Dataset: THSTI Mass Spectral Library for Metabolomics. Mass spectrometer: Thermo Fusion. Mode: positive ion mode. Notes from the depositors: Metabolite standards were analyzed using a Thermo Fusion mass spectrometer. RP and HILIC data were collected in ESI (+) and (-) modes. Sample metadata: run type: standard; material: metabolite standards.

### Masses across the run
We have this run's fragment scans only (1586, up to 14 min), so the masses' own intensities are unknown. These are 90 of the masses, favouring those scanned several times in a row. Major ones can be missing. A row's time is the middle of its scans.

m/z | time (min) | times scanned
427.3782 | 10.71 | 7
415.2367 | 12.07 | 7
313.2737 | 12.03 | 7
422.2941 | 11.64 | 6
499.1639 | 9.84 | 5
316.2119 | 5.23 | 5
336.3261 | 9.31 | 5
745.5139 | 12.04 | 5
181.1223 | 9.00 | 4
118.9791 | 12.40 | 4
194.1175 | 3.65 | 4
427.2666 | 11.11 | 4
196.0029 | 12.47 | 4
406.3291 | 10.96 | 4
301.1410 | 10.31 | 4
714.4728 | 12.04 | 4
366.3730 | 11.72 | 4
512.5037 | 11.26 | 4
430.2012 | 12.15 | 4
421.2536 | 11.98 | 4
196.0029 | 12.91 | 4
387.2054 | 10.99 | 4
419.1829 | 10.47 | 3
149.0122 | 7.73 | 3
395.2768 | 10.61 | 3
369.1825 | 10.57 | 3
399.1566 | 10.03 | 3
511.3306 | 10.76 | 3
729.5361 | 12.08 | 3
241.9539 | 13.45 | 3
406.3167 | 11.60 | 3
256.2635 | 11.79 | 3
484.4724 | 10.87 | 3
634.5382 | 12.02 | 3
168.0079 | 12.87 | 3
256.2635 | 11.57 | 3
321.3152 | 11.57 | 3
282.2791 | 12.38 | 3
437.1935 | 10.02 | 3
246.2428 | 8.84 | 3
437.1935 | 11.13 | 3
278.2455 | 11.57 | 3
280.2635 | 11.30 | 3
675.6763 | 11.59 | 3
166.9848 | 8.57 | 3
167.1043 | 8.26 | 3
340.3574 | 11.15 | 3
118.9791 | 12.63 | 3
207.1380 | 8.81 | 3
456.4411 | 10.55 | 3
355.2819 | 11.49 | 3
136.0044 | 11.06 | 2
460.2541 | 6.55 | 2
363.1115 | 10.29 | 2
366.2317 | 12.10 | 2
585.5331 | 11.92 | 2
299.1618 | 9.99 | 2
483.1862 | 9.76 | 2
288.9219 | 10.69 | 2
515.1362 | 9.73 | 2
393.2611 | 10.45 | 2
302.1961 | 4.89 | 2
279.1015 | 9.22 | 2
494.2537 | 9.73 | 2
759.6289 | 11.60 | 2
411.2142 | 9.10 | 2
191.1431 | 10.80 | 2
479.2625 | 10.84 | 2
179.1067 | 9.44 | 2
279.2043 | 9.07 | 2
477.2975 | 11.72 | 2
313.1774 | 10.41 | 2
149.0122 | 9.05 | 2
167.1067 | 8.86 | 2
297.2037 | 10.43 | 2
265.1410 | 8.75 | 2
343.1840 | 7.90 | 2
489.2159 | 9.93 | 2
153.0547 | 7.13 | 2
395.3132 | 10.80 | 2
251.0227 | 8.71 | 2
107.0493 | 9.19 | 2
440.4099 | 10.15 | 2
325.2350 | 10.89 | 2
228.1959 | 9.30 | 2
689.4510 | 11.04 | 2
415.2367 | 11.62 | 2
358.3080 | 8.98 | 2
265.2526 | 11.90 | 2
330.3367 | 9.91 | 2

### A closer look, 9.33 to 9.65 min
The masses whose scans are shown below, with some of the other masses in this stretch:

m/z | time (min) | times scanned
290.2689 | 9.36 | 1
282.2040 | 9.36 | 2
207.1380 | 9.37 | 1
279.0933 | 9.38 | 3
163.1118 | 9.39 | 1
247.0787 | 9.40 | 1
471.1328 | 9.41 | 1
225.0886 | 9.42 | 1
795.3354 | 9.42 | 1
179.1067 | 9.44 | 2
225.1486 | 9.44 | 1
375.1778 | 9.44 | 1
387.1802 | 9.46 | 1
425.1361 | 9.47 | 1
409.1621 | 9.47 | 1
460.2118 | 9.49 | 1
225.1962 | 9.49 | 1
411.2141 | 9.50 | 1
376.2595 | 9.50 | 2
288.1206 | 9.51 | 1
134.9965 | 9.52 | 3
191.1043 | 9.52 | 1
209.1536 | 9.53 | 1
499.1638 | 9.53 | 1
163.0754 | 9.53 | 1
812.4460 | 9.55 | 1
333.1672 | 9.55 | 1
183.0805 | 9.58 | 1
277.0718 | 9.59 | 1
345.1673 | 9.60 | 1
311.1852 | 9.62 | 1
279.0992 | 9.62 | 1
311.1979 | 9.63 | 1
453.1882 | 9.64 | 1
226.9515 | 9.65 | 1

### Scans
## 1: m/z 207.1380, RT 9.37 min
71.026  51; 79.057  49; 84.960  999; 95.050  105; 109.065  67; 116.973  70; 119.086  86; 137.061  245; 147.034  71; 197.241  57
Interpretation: Best ion formula, uncertain: C13H19O2+. Much of the strong signal is not assigned to this ion.

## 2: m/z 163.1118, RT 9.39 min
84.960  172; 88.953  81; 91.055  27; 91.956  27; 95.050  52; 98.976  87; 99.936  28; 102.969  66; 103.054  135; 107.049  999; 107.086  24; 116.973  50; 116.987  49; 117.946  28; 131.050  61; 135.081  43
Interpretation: Ion formula C11H15O+; adduct and structure open. Estimated probability 0.99.
Peak formulas, by exact mass: 95.050: C6H7O+ (loss of C5H8); 103.054: C8H7+ (loss of C3H8O); 107.049: C7H7O+ (loss of C4H8); 135.081: C9H11O+ (loss of C2H4)

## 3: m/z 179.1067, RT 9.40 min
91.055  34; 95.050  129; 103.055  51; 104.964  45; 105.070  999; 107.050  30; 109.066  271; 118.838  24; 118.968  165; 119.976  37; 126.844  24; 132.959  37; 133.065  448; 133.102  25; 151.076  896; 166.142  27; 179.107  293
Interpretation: Likely formula C11H14O2 ([M+H]+, ion C11H15O2+). Estimated probability 0.87.
Peak formulas, by exact mass: 95.050: C6H7O+ (loss of C5H8O); 103.055: C8H7+ (loss of C3H8O2); 105.070: C8H9+ (loss of C3H6O2); 109.066: C7H9O+ (loss of C4H6O); 133.065: C9H9O+ (loss of C2H6O); 151.076: C9H11O2+ (loss of C2H4); 179.107: C11H15O2+ precursor
Possible structures for C11H14O2 [M+H]+ (probability): Ethyl 3-phenylpropionate, CCOC(=O)CCc1ccccc1, p=14%; other, p=86%

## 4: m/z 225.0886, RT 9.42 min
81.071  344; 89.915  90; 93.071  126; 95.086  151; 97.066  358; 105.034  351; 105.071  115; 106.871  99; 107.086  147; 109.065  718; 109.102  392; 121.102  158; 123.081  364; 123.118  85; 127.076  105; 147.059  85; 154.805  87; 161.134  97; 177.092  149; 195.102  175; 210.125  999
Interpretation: Small ions: 121.102 C9H13+, 109.065 C7H9O+, 107.086 C8H11+, 105.071 C8H9+, 97.066 C6H9O+, 95.086 C7H11+, 81.071 C6H9+. No confident formula. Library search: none.

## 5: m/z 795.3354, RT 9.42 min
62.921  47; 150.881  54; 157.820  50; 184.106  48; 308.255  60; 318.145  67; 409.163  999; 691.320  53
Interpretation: Tentatively Tofogliflozin, CCc1ccc(Cc2ccc3c(c2)C2(OC3)OC(CO)C(O)C(O)C2O)cc1 or a related isomer (C22H26O6, [2M+Na]+). This ion alone may not settle the call. Estimated probability 0.60.
Peak formulas, by exact mass: 409.163: C22H26NaO6+

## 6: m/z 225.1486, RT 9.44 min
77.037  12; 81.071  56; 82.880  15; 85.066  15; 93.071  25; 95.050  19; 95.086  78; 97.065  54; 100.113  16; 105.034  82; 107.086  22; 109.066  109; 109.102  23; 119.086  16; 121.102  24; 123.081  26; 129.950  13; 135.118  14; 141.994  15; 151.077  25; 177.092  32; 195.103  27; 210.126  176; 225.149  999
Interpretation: Likely formula C13H20O3 ([M+H]+, ion C13H21O3+). Estimated probability 0.95.
Peak formulas, by exact mass: 81.071: C6H9+ (loss of C7H12O3); 85.066: C5H9O+ (loss of C8H12O2); 93.071: C7H9+ (loss of C6H12O3); 95.050: C6H7O+ (loss of C7H14O2); 95.086: C7H11+ (loss of C6H10O3); 97.065: C6H9O+ (loss of C7H12O2); 105.034: C7H5O+; 107.086: C8H11+ (loss of C5H10O3); 109.066: C7H9O+ (loss of C6H12O2); 109.102: C8H13+ (loss of C5H8O3); 119.086: C9H11+ (loss of C4H10O3); 121.102: C9H13+ (loss of C4H8O3); 123.081: C8H11O+ (loss of C5H10O2); 135.118: C10H15+ (loss of C3H6O3); 177.092: C11H13O2+; 195.103: C11H15O3+ (loss of C2H6); 210.126: C12H18O3+•; 225.149: C13H21O3+ precursor

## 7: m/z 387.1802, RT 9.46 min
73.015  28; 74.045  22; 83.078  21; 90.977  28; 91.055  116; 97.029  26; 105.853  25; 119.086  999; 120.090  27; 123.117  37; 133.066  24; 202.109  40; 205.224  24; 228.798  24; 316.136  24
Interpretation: Elutes with scan 5, and together they fit one molecule, C22H26O6, as [2M+Na]+ there and [M+H]+ here. Tentatively Tofogliflozin, CCc1ccc(Cc2ccc3c(c2)C2(OC3)OC(CO)C(O)C(O)C2O)cc1 or a related isomer (C22H26O6, [M+H]+). Estimated probability 0.65.
Peak formulas, by exact mass: 91.055: C7H7+; 119.086: C9H11+
Possible structures for C22H26O6 [M+H]+ (probability): Tofogliflozin, CCc1ccc(Cc2ccc3c(c2)C2(OC3)OC(CO)C(O)C(O)C2O)cc1, p=43%; other, p=57%

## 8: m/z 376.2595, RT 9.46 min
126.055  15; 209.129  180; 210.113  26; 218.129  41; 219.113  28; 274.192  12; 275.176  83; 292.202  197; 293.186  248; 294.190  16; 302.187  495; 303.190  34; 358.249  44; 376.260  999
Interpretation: Ion formula C21H34N3O3+; adduct and structure open. Estimated probability 0.94.
Peak formulas, by exact mass: 209.129: C11H17N2O2+ (loss of C10H17NO); 210.113: C11H16NO3+ (loss of C10H18N2); 218.129: C12H16N3O+ (loss of C9H18O2); 219.113: C12H15N2O2+ (loss of C9H19NO); 275.176: C16H23N2O2+ (loss of C5H11NO); 292.202: C16H26N3O2+ (loss of C5H8O); 293.186: C16H25N2O3+ (loss of C5H9N); 302.187: C17H24N3O2+ (loss of C4H10O); 358.249: C21H32N3O2+ (loss of H2O); 376.260: C21H34N3O3+ precursor

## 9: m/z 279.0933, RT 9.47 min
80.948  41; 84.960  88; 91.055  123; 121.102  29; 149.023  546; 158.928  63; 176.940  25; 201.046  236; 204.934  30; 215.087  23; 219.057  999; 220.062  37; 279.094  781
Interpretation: Ion formula C18H16OP+; adduct and structure open. Much of the strong signal is not assigned to this ion.

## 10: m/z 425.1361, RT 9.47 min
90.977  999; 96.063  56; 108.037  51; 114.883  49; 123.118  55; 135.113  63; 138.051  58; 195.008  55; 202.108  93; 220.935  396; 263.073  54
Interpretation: Appears at about the same time as scan 5, and the two masses fit one molecule, C22H26O6, as [2M+Na]+ there and [M+K]+ here. So this ion is probably C22H26KO6+.

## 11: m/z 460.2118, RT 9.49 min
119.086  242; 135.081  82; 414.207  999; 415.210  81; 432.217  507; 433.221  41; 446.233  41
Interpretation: Level 4: C28H29NO5 | [M+H]+.
Peak formulas, by exact mass: 119.086: C9H11+; 135.081: C9H11O+; 414.207: C27H28NO3+ (loss of CH2O2); 432.217: C27H30NO4+ (loss of CO)

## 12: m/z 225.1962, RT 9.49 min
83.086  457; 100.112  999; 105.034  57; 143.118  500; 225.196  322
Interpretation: Dicyclohexylurea, O=C(NC1CCCCC1)NC1CCCCC1; C13H24N2O, [M+H]+. No standard was run. Estimated probability 0.97.
Peak formulas, by exact mass: 83.086: C6H11+ (loss of C7H14N2O); 100.112: C6H14N+ (loss of C7H11NO); 105.034: C7H5O+; 143.118: C7H15N2O+ (loss of C6H10); 225.196: C13H25N2O+ precursor
Possible structures for C13H24N2O [M+H]+ (probability): Dicyclohexylurea, O=C(NC1CCCCC1)NC1CCCCC1, p=97%; other, p=3%

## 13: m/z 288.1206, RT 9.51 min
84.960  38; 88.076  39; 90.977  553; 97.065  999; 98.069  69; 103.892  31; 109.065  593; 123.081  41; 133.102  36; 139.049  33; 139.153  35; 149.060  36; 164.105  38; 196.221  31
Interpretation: Likely formula C14H19NO4 ([M+Na]+, ion C14H19NNaO4+). Estimated probability 0.72.
Peak formulas, by exact mass: 97.065: C6H9O+ (loss of C8H10NNaO3); 109.065: C7H9O+ (loss of C7H10NNaO3); 123.081: C8H11O+ (loss of C6H8NNaO3)

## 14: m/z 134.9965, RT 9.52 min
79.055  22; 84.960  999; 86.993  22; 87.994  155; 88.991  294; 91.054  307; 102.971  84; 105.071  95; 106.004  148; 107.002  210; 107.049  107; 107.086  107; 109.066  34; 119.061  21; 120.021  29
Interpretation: Reads as calcium adduct ion (CaC2H7O4+). Estimated probability 0.92.

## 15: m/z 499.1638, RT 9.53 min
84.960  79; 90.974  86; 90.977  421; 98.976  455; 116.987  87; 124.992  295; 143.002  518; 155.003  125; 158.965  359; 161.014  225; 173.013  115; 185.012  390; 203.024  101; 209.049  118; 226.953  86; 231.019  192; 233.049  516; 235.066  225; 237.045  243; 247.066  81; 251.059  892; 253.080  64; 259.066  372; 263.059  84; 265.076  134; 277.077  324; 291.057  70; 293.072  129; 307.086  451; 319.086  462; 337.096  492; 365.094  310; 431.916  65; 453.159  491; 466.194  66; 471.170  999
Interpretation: Losses from the precursor: CO to 471.170, CH2O2 to 453.159. No confident formula. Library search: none.

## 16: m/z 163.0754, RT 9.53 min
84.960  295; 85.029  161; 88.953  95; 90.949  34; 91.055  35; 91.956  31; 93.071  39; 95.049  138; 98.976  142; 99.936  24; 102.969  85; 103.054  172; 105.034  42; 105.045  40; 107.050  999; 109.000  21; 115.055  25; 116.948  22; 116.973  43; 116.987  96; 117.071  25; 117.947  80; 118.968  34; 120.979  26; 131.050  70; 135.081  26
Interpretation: Likely formula C10H10O2 ([M+H]+, ion C10H11O2+). Estimated probability 0.83.
Peak formulas, by exact mass: 85.029: C4H5O2+ (loss of C6H6); 95.049: C6H7O+ (loss of C4H4O); 103.054: C8H7+ (loss of C2H4O2); 105.034: C7H5O+ (loss of C3H6O); 107.050: C7H7O+ (loss of C3H4O); 131.050: C9H7O+ (loss of CH4O)

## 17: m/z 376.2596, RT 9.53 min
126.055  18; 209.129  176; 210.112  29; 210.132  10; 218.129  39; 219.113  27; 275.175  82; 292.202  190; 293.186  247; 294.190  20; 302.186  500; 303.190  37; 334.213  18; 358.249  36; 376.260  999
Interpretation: Ion formula C21H34N3O3+; adduct and structure open. Estimated probability 0.93.
Peak formulas, by exact mass: 209.129: C11H17N2O2+ (loss of C10H17NO); 210.112: C11H16NO3+ (loss of C10H18N2); 218.129: C12H16N3O+ (loss of C9H18O2); 219.113: C12H15N2O2+ (loss of C9H19NO); 275.175: C16H23N2O2+ (loss of C5H11NO); 292.202: C16H26N3O2+ (loss of C5H8O); 293.186: C16H25N2O3+ (loss of C5H9N); 302.186: C17H24N3O2+ (loss of C4H10O); 358.249: C21H32N3O2+ (loss of H2O); 376.260: C21H34N3O3+ precursor

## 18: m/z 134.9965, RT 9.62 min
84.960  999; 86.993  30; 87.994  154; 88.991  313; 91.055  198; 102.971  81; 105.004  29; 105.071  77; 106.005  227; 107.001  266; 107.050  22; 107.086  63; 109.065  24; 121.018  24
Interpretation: Reads as calcium adduct ion (CaC2H7O4+). Estimated probability 0.92.

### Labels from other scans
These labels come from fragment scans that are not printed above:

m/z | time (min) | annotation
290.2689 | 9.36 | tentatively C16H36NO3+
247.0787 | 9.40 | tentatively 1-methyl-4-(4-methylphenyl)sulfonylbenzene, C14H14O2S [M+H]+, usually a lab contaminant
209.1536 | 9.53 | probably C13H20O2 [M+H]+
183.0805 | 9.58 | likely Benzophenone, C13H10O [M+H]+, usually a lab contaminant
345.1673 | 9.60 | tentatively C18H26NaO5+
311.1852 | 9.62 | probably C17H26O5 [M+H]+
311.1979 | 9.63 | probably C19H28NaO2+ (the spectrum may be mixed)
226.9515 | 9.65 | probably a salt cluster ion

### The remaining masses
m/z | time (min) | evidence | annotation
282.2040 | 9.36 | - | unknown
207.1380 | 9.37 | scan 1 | tentatively C13H19O2+ (the spectrum may be mixed)
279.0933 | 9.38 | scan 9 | probably C18H16OP+ (the spectrum may be mixed)
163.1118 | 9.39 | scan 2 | C11H15O+
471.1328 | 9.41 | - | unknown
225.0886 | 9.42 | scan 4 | unknown
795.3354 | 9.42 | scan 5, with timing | probably [2M+Na]+ of the molecule that gives 387.1802 (tentatively Tofogliflozin or an isomer)
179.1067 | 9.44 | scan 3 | probably C11H14O2 [M+H]+
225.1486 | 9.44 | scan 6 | probably C13H20O3 [M+H]+
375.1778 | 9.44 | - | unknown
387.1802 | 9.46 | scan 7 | tentatively Tofogliflozin or an isomer, C22H26O6 [M+H]+
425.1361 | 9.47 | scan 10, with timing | probably [M+K]+ of the molecule that gives 387.1802 (tentatively Tofogliflozin or an isomer)
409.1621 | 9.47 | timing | probably [M+Na]+ of the molecule that gives 387.1802 (tentatively Tofogliflozin or an isomer)
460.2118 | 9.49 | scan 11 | probably C28H29NO5 [M+H]+
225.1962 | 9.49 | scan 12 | Dicyclohexylurea, C13H24N2O [M+H]+, usually a lab contaminant
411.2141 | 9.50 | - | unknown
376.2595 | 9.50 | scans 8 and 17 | C21H34N3O3+
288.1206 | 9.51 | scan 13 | probably C14H19NO4 [M+Na]+
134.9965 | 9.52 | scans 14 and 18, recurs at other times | probably a calcium adduct ion (perhaps background, or a peak's tail)
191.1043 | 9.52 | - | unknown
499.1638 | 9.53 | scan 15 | unknown
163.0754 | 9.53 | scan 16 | probably C10H10O2 [M+H]+
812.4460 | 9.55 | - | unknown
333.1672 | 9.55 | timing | probably [M+Na]+ of the molecule that gives 311.1852 (C17H26O5)
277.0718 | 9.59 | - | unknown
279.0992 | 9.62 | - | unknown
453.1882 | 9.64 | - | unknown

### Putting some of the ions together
- At 9.46 min, 4 masses probably come from one molecule, tentatively Tofogliflozin or an isomer (C22H26O6): 387.1802 [M+H]+, 409.1621 [M+Na]+, 425.1361 [M+K]+ and 795.3354 [2M+Na]+.
- At 9.62 min, 2 masses probably come from one molecule, C17H26O5: 311.1852 [M+H]+ and 333.1672 [M+Na]+.